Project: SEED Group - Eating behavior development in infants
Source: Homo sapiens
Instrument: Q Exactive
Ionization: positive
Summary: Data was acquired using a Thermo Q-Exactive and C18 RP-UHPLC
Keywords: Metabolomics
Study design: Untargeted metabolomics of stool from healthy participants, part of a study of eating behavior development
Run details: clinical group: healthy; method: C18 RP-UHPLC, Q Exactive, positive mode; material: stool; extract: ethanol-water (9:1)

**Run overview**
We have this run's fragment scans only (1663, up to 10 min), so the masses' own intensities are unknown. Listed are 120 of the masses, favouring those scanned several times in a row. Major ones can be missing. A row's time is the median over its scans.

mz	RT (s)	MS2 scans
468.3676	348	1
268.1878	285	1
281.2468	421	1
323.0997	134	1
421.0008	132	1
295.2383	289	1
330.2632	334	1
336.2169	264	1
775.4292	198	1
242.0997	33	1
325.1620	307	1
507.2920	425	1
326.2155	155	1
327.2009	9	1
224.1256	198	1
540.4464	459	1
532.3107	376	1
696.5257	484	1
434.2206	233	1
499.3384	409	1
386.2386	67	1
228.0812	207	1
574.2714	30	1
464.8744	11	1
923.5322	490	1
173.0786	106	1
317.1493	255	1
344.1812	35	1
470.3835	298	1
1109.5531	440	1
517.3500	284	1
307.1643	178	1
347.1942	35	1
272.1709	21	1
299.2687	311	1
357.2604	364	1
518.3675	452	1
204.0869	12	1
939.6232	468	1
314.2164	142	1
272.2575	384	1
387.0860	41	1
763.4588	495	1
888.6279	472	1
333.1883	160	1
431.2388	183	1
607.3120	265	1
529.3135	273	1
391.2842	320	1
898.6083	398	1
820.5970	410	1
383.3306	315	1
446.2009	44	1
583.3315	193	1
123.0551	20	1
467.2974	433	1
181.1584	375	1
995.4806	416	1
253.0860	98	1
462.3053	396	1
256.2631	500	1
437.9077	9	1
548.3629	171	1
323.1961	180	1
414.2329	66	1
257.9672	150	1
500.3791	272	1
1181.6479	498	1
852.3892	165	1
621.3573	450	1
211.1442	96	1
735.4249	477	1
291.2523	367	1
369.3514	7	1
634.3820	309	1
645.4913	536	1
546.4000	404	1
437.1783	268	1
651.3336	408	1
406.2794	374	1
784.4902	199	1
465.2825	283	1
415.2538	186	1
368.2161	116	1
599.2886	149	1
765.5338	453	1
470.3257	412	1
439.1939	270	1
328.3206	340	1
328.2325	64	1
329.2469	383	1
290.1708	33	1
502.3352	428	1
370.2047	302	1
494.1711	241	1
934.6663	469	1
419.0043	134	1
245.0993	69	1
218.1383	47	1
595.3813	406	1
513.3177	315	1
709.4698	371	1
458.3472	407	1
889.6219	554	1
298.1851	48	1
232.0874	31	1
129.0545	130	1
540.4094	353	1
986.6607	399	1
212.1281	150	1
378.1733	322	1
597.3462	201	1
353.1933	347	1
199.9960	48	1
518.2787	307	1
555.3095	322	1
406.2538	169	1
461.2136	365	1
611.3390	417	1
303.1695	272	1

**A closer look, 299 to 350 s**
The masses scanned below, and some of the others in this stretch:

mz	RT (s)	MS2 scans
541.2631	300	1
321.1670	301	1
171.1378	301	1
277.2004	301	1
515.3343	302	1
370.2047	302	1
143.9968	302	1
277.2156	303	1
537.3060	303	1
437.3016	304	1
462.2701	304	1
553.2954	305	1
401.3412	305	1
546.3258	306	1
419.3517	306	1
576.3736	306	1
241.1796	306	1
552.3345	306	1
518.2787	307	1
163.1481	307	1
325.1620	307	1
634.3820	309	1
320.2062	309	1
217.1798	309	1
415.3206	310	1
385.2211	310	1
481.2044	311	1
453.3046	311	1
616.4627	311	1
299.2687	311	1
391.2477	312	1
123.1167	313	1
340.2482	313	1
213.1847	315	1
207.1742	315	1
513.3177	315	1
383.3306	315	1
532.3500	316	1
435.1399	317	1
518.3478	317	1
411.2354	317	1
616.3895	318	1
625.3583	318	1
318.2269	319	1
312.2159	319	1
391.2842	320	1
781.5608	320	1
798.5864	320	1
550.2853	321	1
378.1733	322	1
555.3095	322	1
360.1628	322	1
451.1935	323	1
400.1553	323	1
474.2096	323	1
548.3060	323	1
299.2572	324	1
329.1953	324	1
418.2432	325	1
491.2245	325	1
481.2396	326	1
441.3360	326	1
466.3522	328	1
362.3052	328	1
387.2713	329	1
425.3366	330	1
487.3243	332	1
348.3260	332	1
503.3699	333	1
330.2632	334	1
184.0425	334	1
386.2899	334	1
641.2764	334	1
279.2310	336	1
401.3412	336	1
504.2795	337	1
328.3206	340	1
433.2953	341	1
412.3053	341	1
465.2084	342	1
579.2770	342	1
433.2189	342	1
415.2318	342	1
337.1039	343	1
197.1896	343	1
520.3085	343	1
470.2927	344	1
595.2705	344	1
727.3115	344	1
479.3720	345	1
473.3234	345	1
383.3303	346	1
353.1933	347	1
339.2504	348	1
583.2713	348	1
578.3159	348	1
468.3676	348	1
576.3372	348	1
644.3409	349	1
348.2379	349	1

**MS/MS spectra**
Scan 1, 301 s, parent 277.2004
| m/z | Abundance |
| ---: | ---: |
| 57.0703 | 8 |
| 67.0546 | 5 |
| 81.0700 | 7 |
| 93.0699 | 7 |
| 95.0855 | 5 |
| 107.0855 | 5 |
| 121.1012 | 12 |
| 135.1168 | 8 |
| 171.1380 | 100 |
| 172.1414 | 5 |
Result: Ion C14H29O5+, likely [M+H]+ of C14H28O5; structure open. Likely class: Fatty Acyls.
Peak formulas, by exact mass: 171.1380 C10H19O2+; 135.1168 C10H15+; 107.0855 C8H11+; 95.0855 C7H11+; 93.0699 C7H9+; 81.0700 C6H9+; 67.0546 C5H7+; 57.0703 C4H9+

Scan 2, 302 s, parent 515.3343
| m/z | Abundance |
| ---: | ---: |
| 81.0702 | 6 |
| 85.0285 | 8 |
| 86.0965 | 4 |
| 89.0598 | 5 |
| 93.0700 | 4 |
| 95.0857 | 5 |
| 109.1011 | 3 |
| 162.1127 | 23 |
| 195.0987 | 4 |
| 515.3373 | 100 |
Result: Small ions: 162.1127 C7H16NO3+, 109.1011 C8H13+, 95.0857 C7H11+, 93.0700 C7H9+, 89.0598 C4H9O2+, 86.0965 C5H12N+, 85.0285 C4H5O2+, 81.0702 C6H9+. No confident formula. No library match.

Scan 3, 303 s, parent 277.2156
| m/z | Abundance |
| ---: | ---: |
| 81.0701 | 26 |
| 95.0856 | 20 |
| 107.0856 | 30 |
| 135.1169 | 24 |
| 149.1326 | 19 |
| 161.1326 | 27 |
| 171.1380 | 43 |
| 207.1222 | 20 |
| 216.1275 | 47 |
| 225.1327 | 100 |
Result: Ion formula C18H29O2+; adduct and structure open.
Peak formulas, by exact mass: 171.1380 C10H19O2+; 161.1326 C12H17+; 149.1326 C11H17+; 135.1169 C10H15+; 107.0856 C8H11+; 95.0856 C7H11+; 81.0701 C6H9+

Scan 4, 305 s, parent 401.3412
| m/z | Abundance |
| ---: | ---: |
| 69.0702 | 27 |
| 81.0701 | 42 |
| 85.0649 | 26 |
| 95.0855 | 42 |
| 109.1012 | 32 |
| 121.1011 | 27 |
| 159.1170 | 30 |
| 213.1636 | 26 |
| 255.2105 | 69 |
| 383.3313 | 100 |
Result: Ion formula C27H45O2+; adduct and structure open. Likely class: Steroids and steroid derivatives.
Peak formulas, by exact mass: 383.3313 C27H43O+ (loss of H2O); 255.2105 C19H27+; 213.1636 C16H21+; 159.1170 C12H15+; 109.1012 C8H13+; 95.0855 C7H11+; 85.0649 C5H9O+; 81.0701 C6H9+; 69.0702 C5H9+

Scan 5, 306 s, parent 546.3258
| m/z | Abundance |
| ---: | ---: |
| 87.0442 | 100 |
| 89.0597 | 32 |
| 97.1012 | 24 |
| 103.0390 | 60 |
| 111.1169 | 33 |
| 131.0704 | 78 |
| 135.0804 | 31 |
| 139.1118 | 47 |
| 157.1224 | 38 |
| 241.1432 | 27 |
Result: Ion C27H48NO10+, likely [M+NH4]+ of C27H44O10; structure open.
Peak formulas, by exact mass: 241.1432 C13H21O4+; 157.1224 C9H17O2+; 139.1118 C9H15O+; 135.0804 C9H11O+; 131.0704 C6H11O3+; 111.1169 C8H15+; 103.0390 C4H7O3+; 97.1012 C7H13+; 89.0597 C4H9O2+; 87.0442 C4H7O2+

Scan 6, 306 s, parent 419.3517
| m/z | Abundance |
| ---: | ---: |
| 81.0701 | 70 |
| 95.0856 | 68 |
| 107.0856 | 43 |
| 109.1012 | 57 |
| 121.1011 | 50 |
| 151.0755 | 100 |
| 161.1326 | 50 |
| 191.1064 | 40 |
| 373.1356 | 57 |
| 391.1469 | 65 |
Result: Small ions: 161.1326 C12H17+, 109.1012 C8H13+, 107.0856 C8H11+, 95.0856 C7H11+, 81.0701 C6H9+. No confident formula. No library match.

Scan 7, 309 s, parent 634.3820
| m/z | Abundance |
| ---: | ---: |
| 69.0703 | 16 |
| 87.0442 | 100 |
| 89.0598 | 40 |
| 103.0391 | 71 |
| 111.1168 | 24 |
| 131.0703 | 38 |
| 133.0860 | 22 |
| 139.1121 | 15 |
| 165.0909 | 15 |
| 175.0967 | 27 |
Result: Ion C31H56NO12+, likely [M+NH4]+ of C31H52O12; structure open.
Peak formulas, by exact mass: 175.0967 C8H15O4+; 165.0909 C10H13O2+; 139.1121 C9H15O+; 131.0703 C6H11O3+; 111.1168 C8H15+; 103.0391 C4H7O3+; 89.0598 C4H9O2+; 87.0442 C4H7O2+; 69.0703 C5H9+

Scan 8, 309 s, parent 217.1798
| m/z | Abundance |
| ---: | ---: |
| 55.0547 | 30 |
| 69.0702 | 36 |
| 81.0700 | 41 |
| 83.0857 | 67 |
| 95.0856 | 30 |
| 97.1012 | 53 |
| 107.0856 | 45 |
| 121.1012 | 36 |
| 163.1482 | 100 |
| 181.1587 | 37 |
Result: Ion C12H25O3+, likely [M+H]+ of C12H24O3; structure open. Likely class: Fatty Acyls.
Peak formulas, by exact mass: 181.1587 C12H21O+ (loss of 2 H2O); 163.1482 C12H19+ (loss of 3 H2O); 107.0856 C8H11+; 97.1012 C7H13+; 95.0856 C7H11+; 83.0857 C6H11+; 81.0700 C6H9+; 69.0702 C5H9+; 55.0547 C4H7+

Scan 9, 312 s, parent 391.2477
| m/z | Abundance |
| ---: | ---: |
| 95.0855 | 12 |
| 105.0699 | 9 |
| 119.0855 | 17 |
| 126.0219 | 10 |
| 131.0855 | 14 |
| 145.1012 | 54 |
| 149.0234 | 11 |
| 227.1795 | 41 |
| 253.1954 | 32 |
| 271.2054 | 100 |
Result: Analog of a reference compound (CC(=O)OC1CCC2(C)C(=CCC3C2CCC2(C)C3CC3OC32C(C)OC(C)=O)C1); mass difference -26.0157, -C2H2. (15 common, 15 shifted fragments) Likely C23H34O5, observed as [M+H]+. Treat the relationship as a lead only.
Peak formulas, by exact mass: 271.2054 C19H27O+; 253.1954 C19H25+; 227.1795 C17H23+; 145.1012 C11H13+; 131.0855 C10H11+; 119.0855 C9H11+; 105.0699 C8H9+; 95.0855 C7H11+

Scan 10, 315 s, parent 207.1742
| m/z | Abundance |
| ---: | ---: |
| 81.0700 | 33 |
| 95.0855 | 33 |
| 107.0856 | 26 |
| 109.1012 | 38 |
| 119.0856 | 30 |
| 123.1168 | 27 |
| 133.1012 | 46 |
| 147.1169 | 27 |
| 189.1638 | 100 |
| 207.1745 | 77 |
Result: Ion formula C14H23O+; adduct and structure open.
Peak formulas, by exact mass: 207.1745 precursor; 189.1638 C14H21+ (loss of H2O); 147.1169 C11H15+ (loss of C3H8O); 123.1168 C9H15+ (loss of C5H8O); 119.0856 C9H11+ (loss of C5H12O); 109.1012 C8H13+ (loss of C6H10O); 107.0856 C8H11+; 95.0855 C7H11+; 81.0700 C6H9+

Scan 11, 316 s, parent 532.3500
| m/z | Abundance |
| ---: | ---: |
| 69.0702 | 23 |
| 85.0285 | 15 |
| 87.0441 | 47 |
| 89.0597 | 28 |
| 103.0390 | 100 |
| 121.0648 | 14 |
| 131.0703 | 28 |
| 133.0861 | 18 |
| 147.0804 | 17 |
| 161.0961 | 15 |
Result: Ion C27H50NO9+, likely [M+NH4]+ of C27H46O9; structure open. Likely class: Benzene and substituted derivatives.
Peak formulas, by exact mass: 161.0961 C11H13O+; 147.0804 C10H11O+; 131.0703 C6H11O3+; 121.0648 C8H9O+; 103.0390 C4H7O3+; 89.0597 C4H9O2+; 87.0441 C4H7O2+; 85.0285 C4H5O2+; 69.0702 C5H9+

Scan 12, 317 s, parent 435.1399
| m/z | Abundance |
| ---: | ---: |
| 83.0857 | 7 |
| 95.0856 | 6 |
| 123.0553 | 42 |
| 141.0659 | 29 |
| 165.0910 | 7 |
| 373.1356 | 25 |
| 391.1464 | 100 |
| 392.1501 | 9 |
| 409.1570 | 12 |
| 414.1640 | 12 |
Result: Small ions: 141.0659 C6H9N2O2+, 123.0553 C6H7N2O+, 95.0856 C7H11+, 83.0857 C6H11+. No confident formula. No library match.

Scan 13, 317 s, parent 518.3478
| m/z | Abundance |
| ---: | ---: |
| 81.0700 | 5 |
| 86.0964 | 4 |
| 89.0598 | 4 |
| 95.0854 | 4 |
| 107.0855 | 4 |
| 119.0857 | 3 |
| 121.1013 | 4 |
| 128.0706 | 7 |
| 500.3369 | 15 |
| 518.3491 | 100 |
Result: Ion formula probably C30H48NO6+.
Peak formulas, by exact mass: 518.3491 precursor; 500.3369 C30H46NO5+ (loss of H2O); 128.0706 C6H10NO2+; 119.0857 C9H11+; 107.0855 C8H11+; 95.0854 C7H11+; 86.0964 C5H12N+; 81.0700 C6H9+

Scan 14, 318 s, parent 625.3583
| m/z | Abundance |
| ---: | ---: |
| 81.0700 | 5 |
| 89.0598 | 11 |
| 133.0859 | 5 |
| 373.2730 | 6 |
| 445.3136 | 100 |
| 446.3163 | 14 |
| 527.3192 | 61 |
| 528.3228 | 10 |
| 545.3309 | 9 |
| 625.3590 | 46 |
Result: Ion formula probably C33H53O11+.

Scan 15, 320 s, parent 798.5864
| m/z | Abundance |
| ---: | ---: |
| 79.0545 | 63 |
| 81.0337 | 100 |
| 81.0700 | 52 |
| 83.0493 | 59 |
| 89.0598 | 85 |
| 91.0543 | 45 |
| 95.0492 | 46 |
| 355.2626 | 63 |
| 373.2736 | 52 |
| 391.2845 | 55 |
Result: Ion formula C48H80NO8+; adduct and structure open. This ion alone may not settle the call.
Peak formulas, by exact mass: 391.2845 C24H39O4+; 373.2736 C24H37O3+; 355.2626 C24H35O2+; 95.0492 C6H7O+; 91.0543 C7H7+; 83.0493 C5H7O+; 81.0700 C6H9+; 81.0337 C5H5O+; 79.0545 C6H7+

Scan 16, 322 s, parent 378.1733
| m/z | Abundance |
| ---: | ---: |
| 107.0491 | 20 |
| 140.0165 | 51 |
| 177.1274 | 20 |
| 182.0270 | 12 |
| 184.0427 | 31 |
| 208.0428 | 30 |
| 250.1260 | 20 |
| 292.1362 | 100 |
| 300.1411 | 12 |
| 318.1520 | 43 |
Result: Ion C20H28NO4S+, likely [M+H]+ of C20H27NO4S; structure open.
Peak formulas, by exact mass: 318.1520 C18H24NO2S+ (loss of C2H4O2); 300.1411 C18H22NOS+ (loss of C2H6O3); 292.1362 C16H22NO2S+ (loss of C4H6O2); 250.1260 C14H20NOS+; 208.0428 C10H10NO2S+; 184.0427 C8H10NO2S+; 182.0270 C8H8NO2S+; 177.1274 C12H17O+; 140.0165 C6H6NOS+; 107.0491 C7H7O+

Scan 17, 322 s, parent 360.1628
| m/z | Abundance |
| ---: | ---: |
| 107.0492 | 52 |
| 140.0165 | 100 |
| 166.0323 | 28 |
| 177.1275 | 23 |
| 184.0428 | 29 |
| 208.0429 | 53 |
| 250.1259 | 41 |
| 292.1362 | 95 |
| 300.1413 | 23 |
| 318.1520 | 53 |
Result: Appears at about the same time as scan 16, and together they fit one molecule, C20H27NO4S, as [M+H]+ there and [M+H-H2O]+ here. The ion is then C20H26NO3S+.
Structure candidates, most likely first: domitroban, O=C(O)CCCC=CCC1C2CCC(C2)C1NS(=O)(=O)c1ccccc1 as [M+H-H2O]+ (25%); O=C1NC(=O)C(Cc2ccc3c(c2)CCC(CC2CCCCC2)O3)S1 as [M+H]+ (4%); other (71%)
Peak formulas, by exact mass: 318.1520 C18H24NO2S+ (loss of C2H2O); 300.1413 C18H22NOS+ (loss of C2H4O2); 292.1362 C16H22NO2S+ (loss of C4H4O); 250.1259 C14H20NOS+; 208.0429 C10H10NO2S+; 184.0428 C8H10NO2S+; 177.1275 C12H17O+; 166.0323 C8H8NOS+; 140.0165 C6H6NOS+; 107.0492 C7H7O+

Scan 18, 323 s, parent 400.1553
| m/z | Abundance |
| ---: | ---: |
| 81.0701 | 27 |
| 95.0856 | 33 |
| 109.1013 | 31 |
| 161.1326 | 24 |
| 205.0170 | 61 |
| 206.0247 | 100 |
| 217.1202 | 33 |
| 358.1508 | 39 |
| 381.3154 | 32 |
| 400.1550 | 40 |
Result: Appears at about the same time as scan 16, and the two masses fit one molecule, C20H27NO4S, as [M+H]+ there and [M+Na]+ here. That would make the ion C20H27NNaO4S+.
Peak formulas, by exact mass: 400.1550 precursor; 217.1202 C12H18NaO2+; 206.0247 C8H9NNaO2S+; 205.0170 C8H8NNaO2S+•; 161.1326 C12H17+; 109.1013 C8H13+; 95.0856 C7H11+; 81.0701 C6H9+

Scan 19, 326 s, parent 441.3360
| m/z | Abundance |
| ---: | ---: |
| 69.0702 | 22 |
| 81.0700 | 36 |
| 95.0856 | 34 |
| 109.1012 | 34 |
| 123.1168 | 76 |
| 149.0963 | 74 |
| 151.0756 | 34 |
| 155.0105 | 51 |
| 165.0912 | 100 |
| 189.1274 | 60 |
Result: Ion formula C29H45O3+; adduct and structure open. Likely class: Prenol lipids.
Peak formulas, by exact mass: 189.1274 C13H17O+; 165.0912 C10H13O2+; 151.0756 C9H11O2+; 149.0963 C10H13O+; 123.1168 C9H15+; 109.1012 C8H13+; 95.0856 C7H11+; 81.0700 C6H9+; 69.0702 C5H9+

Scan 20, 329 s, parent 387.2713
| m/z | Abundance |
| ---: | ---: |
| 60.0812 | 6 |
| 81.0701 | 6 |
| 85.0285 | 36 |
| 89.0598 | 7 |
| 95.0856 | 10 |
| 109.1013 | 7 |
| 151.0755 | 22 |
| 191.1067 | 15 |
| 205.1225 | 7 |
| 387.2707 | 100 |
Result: Ion C19H40NaO6+, likely [M+Na]+ of C19H40O6; structure open. Likely class: Organooxygen compounds. This ion alone may not settle the call.
Peak formulas, by exact mass: 387.2707 precursor; 151.0755 C9H11O2+; 109.1013 C8H13+; 95.0856 C7H11+; 89.0598 C4H9O2+; 85.0285 C4H5O2+; 81.0701 C6H9+

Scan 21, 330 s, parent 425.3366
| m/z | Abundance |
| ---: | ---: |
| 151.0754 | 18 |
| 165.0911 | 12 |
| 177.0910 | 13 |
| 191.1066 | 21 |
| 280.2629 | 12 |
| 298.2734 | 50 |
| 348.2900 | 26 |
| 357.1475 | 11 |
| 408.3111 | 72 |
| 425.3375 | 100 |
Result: Ion formula C24H45N2O4+; adduct and structure open.
Peak formulas, by exact mass: 425.3375 precursor; 408.3111 C24H42NO4+ (loss of NH3); 348.2900 C22H38NO2+ (loss of C2H7NO2); 298.2734 C18H36NO2+; 280.2629 C18H34NO+; 191.1066 C12H15O2+; 177.0910 C11H13O2+; 165.0911 C10H13O2+; 151.0754 C9H11O2+

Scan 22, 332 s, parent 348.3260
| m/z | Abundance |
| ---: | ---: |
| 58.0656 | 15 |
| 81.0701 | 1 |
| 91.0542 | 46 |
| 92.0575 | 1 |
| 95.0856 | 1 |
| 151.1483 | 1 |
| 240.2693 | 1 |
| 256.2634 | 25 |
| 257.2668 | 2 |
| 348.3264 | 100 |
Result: Ion formula C23H42NO+; adduct and structure open. Likely class: Benzene and substituted derivatives.
Peak formulas, by exact mass: 348.3264 precursor; 256.2634 C16H34NO+ (loss of C7H8); 91.0542 C7H7+; 58.0656 C3H8N+

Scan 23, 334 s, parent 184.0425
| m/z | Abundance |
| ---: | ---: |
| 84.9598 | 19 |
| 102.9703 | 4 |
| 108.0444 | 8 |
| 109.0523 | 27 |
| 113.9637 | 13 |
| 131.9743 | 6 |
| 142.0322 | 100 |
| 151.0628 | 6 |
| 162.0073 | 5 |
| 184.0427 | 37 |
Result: Mass differences fit C2H2O to 142.0322. Ranked ion formulas (unconfirmed): C8H10NO2S+ 0.88. If right, neutral C8H9NO2S, [M+H]+. Assuming C8H10NO2S+: peaks explained: 142.0322 C6H8NOS+, 113.9637 C3NO2S+, 108.0444 C6H6NO+. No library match.

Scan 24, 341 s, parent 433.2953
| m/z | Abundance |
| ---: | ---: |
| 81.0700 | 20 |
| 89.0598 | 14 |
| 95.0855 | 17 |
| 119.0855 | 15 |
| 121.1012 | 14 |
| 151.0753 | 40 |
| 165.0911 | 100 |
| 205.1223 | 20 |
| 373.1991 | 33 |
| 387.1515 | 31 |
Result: Ion formula probably C26H41O5+.
Peak formulas, by exact mass: 205.1223 C13H17O2+; 165.0911 C10H13O2+; 151.0753 C9H11O2+; 119.0855 C9H11+; 95.0855 C7H11+; 81.0700 C6H9+

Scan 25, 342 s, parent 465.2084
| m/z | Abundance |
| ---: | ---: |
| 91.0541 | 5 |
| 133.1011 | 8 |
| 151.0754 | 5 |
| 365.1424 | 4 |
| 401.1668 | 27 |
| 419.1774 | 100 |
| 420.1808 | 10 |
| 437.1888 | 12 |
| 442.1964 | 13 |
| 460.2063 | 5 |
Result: Small ions: 91.0541 C7H7+. Ranked ion formulas (unconfirmed): C19H33N2O11+ 0.12. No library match.

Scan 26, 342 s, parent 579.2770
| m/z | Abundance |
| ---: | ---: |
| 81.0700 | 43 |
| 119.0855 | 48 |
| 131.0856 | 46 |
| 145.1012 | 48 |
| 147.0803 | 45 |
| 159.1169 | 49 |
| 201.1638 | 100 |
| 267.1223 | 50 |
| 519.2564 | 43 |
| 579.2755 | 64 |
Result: Ion formula probably C28H44NaO11+.
Peak formulas, by exact mass: 579.2755 precursor; 519.2564 C26H40NaO9+ (loss of C2H4O2); 267.1223 C14H19O5+; 201.1638 C15H21+; 159.1169 C12H15+; 147.0803 C10H11O+; 145.1012 C11H13+; 131.0856 C10H11+; 119.0855 C9H11+; 81.0700 C6H9+

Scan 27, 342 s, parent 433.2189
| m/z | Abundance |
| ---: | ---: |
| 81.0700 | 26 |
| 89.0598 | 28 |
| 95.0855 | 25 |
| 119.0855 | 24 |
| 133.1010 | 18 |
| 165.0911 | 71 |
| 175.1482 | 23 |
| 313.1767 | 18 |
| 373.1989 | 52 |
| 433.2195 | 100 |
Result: Ion C22H34NaO7+, likely [M+Na]+ of C22H34O7; structure open.
Peak formulas, by exact mass: 433.2195 precursor; 373.1989 C20H30NaO5+ (loss of C2H4O2); 313.1767 C18H26NaO3+; 175.1482 C13H19+; 165.0911 C10H13O2+; 119.0855 C9H11+; 95.0855 C7H11+; 89.0598 C4H9O2+; 81.0700 C6H9+

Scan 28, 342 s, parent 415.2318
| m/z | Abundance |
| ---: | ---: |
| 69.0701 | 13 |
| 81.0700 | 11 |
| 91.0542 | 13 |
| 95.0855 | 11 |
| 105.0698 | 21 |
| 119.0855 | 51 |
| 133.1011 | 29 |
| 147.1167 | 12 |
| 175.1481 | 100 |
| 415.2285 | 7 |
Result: Ion C21H35O8+, likely [M+H]+ of C21H34O8; structure open.
Structure candidates for C21H34O8 [M+H]+, most likely first: CC(=O)OC(C)C=CC1=C(C)CC(OC2OC(CO)C(O)C(O)C2O)CC1(C)C (in silico) (11%); other (89%)
Peak formulas, by exact mass: 415.2285 precursor; 175.1481 C13H19+; 147.1167 C11H15+; 119.0855 C9H11+; 105.0698 C8H9+; 95.0855 C7H11+; 91.0542 C7H7+; 81.0700 C6H9+; 69.0701 C5H9+

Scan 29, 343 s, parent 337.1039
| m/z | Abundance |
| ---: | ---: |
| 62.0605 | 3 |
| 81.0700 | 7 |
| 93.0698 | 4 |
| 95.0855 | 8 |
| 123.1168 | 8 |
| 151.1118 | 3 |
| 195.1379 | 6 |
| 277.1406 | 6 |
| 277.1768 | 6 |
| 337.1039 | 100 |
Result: Ion formula C18H18NaO5+; adduct and structure open. This ion alone may not settle the call.
Peak formulas, by exact mass: 337.1039 precursor; 151.1118 C10H15O+; 95.0855 C7H11+; 93.0698 C7H9+; 81.0700 C6H9+

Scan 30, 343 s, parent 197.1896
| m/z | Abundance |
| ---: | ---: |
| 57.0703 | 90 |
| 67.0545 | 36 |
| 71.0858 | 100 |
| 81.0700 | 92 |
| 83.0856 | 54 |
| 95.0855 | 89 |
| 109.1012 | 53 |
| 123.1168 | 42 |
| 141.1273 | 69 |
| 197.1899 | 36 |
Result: Ion C13H25O+, likely [M+H]+ of C13H24O; structure open.
Peak formulas, by exact mass: 197.1899 precursor; 141.1273 C9H17O+ (loss of C4H8); 123.1168 C9H15+ (loss of C4H10O); 109.1012 C8H13+ (loss of C5H12O); 95.0855 C7H11+; 83.0856 C6H11+; 81.0700 C6H9+; 71.0858 C5H11+; 67.0545 C5H7+; 57.0703 C4H9+

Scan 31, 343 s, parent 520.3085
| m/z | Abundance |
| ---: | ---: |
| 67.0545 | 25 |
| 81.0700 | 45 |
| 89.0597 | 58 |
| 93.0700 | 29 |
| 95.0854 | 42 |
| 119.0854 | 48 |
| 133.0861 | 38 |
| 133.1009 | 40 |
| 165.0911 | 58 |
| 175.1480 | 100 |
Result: Ion formula C23H47NNaO10+; adduct and structure open. This ion alone may not settle the call.
Peak formulas, by exact mass: 175.1480 C13H19+; 165.0911 C10H13O2+; 119.0854 C9H11+; 95.0854 C7H11+; 93.0700 C7H9+; 89.0597 C4H9O2+; 81.0700 C6H9+; 67.0545 C5H7+

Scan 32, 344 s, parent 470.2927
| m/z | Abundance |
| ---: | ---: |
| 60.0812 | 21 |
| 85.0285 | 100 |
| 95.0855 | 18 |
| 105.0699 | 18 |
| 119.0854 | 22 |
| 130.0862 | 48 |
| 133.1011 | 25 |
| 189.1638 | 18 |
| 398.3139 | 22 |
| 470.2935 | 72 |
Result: Ranked ion formulas (unconfirmed): C25H44NO5S+ 0.84. Assuming C25H44NO5S+: peaks explained: 189.1638 C14H21+, 130.0862 C6H12NO2+, 119.0854 C9H11+, 105.0699 C8H9+, 95.0855 C7H11+, 85.0285 C4H5O2+, 60.0812 C3H10N+. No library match.

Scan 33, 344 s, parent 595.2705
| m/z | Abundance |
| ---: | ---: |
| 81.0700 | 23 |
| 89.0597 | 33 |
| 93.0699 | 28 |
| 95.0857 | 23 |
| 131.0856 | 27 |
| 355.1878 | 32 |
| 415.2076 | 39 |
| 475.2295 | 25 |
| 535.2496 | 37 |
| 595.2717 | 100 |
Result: Mass differences fit C2H4O2 to 535.2496, C6H12O6 to 415.2076. Small ions: 131.0856 C10H11+, 95.0857 C7H11+, 93.0699 C7H9+, 89.0597 C4H9O2+, 81.0700 C6H9+. Ranked ion formulas (unconfirmed): C25H43N2O14+ 0.47. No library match.

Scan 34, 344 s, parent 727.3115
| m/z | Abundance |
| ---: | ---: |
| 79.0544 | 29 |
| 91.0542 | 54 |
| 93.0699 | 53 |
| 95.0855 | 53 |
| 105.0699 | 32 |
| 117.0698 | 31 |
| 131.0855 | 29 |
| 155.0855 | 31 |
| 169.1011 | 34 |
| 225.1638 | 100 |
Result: Small ions: 169.1011 C13H13+, 155.0855 C12H11+, 131.0855 C10H11+, 117.0698 C9H9+, 105.0699 C8H9+, 95.0855 C7H11+, 93.0699 C7H9+, 91.0542 C7H7+, 79.0544 C6H7+. Ranked ion formulas (unconfirmed): C42H47O11+ 0.45; C30H51N2O18+ 0.19. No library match.

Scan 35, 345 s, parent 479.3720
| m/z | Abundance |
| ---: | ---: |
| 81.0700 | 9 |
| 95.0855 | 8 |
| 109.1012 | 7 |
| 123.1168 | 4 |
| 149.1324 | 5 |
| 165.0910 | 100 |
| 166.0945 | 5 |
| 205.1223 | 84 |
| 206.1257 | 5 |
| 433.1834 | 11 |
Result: Tentatively Cc1c(C)c2c(c(C)c1O)CCC(C)(CCCC(C)CCCC(C)(O)CCC(O)C(C)(C)O)O2 or a related isomer (C29H50O5, [M+H]+). Likely class: Prenol lipids.
Structure candidates for C29H50O5 [M+H]+, most likely first: Cc1c(C)c2c(c(C)c1O)CCC(C)(CCCC(C)CCCC(C)(O)CCC(O)C(C)(C)O)O2 (6%); CCC(O)C(O)CCC(C)(O)CCCC(C)CCCC1(C)CCc2c(C)c(O)c(C)c(C)c2O1 (6%); Cc1c(C)c2c(c(C)c1O)CCC(C)(CCCC(CO)CCCC(CO)CCCC(C)CO)O2 (4%); other (84%)
Peak formulas, by exact mass: 205.1223 C13H17O2+; 165.0910 C10H13O2+; 149.1324 C11H17+; 109.1012 C8H13+; 95.0855 C7H11+; 81.0700 C6H9+

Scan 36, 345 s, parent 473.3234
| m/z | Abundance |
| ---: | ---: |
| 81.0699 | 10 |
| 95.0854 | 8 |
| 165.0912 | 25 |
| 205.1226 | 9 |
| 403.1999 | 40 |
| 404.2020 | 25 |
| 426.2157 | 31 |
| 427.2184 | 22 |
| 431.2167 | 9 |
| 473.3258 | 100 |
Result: Ion formula C27H46NaO5+; adduct and structure open. This ion alone may not settle the call.

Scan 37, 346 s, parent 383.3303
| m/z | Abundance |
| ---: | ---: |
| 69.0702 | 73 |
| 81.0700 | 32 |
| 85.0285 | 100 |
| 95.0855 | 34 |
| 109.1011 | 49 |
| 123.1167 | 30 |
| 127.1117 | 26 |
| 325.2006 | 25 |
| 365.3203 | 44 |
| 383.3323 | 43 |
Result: Ion formula C27H43O+; adduct and structure open. Likely class: Steroids and steroid derivatives.
Peak formulas, by exact mass: 383.3323 precursor; 365.3203 C27H41+ (loss of H2O); 127.1117 C8H15O+; 123.1167 C9H15+; 109.1011 C8H13+; 95.0855 C7H11+; 81.0700 C6H9+; 69.0702 C5H9+

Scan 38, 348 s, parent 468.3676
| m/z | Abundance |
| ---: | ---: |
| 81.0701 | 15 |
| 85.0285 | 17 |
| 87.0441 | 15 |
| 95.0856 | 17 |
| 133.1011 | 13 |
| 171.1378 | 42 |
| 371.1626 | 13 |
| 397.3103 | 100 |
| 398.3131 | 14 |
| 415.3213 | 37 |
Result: Likely trihydroxycholestanoic acid, CC(CCCC(C)C1CCC2C3C(O)CC4CC(O)CCC4(C)C3CC(O)C12C)C(=O)O or a close isomer (C27H46O5, [M+NH4]+). Likely class: Steroids and steroid derivatives.
Structure candidates for C27H46O5 [M+NH4]+, most likely first: trihydroxycholestanoic acid, CC(CCCC(C)C1CCC2C3C(O)CC4CC(O)CCC4(C)C3CC(O)C12C)C(=O)O (11%); CCCC1C(O)C2C(CC(O)C3(C)C(C(C)CCC(=O)O)CCC23)C2(C)CCC(O)CC12 (4%); CCC1C(O)C2C(CC(O)C3(C)C(C(C)CC(C)C(=O)O)CCC23)C2(C)CCC(O)CC12 (3%); other (82%)
Peak formulas, by exact mass: 415.3213 C27H43O3+ (loss of 2 H2O + NH3); 397.3103 C27H41O2+; 171.1378 C10H19O2+; 95.0856 C7H11+; 87.0441 C4H7O2+; 85.0285 C4H5O2+; 81.0701 C6H9+

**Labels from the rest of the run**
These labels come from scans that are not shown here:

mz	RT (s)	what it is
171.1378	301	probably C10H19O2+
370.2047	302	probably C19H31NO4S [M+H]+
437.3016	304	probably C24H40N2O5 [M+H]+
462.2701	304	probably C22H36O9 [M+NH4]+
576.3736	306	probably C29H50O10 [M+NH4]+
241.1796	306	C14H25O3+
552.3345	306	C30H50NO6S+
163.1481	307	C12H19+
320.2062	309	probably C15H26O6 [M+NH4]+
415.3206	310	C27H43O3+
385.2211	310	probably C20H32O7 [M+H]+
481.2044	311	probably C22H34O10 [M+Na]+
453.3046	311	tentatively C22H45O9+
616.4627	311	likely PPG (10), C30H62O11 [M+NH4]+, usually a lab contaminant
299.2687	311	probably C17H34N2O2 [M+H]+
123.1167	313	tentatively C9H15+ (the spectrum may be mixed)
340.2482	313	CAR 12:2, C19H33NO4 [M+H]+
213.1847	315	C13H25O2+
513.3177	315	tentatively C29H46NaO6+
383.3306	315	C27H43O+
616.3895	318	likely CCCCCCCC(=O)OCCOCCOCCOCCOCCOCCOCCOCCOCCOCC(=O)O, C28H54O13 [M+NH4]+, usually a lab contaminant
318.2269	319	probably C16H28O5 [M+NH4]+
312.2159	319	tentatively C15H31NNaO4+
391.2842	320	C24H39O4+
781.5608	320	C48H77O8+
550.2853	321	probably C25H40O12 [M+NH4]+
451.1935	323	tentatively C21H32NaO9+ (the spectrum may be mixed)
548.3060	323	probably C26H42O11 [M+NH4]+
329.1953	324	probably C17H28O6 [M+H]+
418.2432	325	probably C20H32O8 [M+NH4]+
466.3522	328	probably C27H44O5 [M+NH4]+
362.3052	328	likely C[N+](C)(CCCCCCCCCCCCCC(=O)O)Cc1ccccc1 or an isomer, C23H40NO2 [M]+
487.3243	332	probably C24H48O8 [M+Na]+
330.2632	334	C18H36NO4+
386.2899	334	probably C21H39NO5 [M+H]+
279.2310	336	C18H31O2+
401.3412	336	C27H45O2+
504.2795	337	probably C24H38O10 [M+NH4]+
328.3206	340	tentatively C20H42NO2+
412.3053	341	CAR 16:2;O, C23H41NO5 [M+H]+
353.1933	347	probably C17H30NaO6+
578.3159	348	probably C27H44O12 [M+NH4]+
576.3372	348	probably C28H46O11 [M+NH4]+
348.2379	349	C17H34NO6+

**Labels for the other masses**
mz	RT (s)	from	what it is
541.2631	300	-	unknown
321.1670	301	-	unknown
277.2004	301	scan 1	probably C14H28O5 [M+H]+
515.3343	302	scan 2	unknown
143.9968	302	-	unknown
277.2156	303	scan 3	C18H29O2+
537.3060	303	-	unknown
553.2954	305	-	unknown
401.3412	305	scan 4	C27H45O2+
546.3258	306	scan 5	probably C27H44O10 [M+NH4]+
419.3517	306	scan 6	unknown
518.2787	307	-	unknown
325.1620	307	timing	probably [M+Na]+ of the molecule that gives 320.2062 (C15H26O6)
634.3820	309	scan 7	probably C31H52O12 [M+NH4]+
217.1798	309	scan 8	probably C12H24O3 [M+H]+
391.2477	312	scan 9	probably C23H34O5 [M+H]+
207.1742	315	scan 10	C14H23O+
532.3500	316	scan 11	probably C27H46O9 [M+NH4]+
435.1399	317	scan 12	unknown
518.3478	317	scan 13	tentatively C30H48NO6+
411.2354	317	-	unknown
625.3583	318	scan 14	tentatively C33H53O11+
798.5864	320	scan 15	probably C48H80NO8+
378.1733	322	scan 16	probably C20H27NO4S [M+H]+
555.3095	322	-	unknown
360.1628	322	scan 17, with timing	probably [M+H-H2O]+ of the molecule that gives 378.1733 (C20H27NO4S)
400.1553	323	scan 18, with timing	probably [M+Na]+ of the molecule that gives 378.1733 (C20H27NO4S)
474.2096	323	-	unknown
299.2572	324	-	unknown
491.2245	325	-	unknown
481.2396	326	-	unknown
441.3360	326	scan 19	C29H45O3+
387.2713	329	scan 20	probably C19H40O6 [M+Na]+
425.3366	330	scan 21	C24H45N2O4+
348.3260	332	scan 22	C23H42NO+
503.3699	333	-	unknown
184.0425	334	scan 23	unknown
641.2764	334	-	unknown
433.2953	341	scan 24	tentatively C26H41O5+
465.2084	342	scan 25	unknown
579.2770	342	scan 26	tentatively C28H44NaO11+
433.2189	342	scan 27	probably C22H34O7 [M+Na]+
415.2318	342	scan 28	probably C21H34O8 [M+H]+
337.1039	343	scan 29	probably C18H18NaO5+
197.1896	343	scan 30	probably C13H24O [M+H]+
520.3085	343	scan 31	probably C23H47NNaO10+
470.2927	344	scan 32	unknown
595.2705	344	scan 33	unknown
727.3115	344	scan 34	unknown
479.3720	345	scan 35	tentatively Cc1c(C)c2c(c(C)c1O)CCC(C)(CCCC(C)CCCC(C)(O)CCC(O)C(C)(C)O)O2 or an isomer, C29H50O5 [M+H]+
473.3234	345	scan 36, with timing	probably [M+Na]+ of the molecule that gives 468.3676 (likely trihydroxycholestanoic acid or an isomer)
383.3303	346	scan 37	C27H43O+
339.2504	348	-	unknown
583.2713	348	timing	probably [M+Na]+ of the molecule that gives 578.3159 (C27H44O12)
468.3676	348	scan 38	likely trihydroxycholestanoic acid or an isomer, C27H46O5 [M+NH4]+
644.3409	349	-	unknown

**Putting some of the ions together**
- At 309 s, 2 masses probably come from one molecule, C15H26O6: 320.2062 [M+NH4]+ and 325.1620 [M+Na]+.
- At 322 s, 3 masses probably come from one molecule, C20H27NO4S: 378.1733 [M+H]+, 400.1553 [M+Na]+ and 360.1628 [M+H-H2O]+.
- At 348 s, 2 masses probably come from one molecule, C27H44O12: 578.3159 [M+NH4]+ and 583.2713 [M+Na]+.
- At 348 s, 2 masses probably come from one molecule, likely trihydroxycholestanoic acid or an isomer (C27H46O5): 468.3676 [M+NH4]+ and 473.3234 [M+Na]+.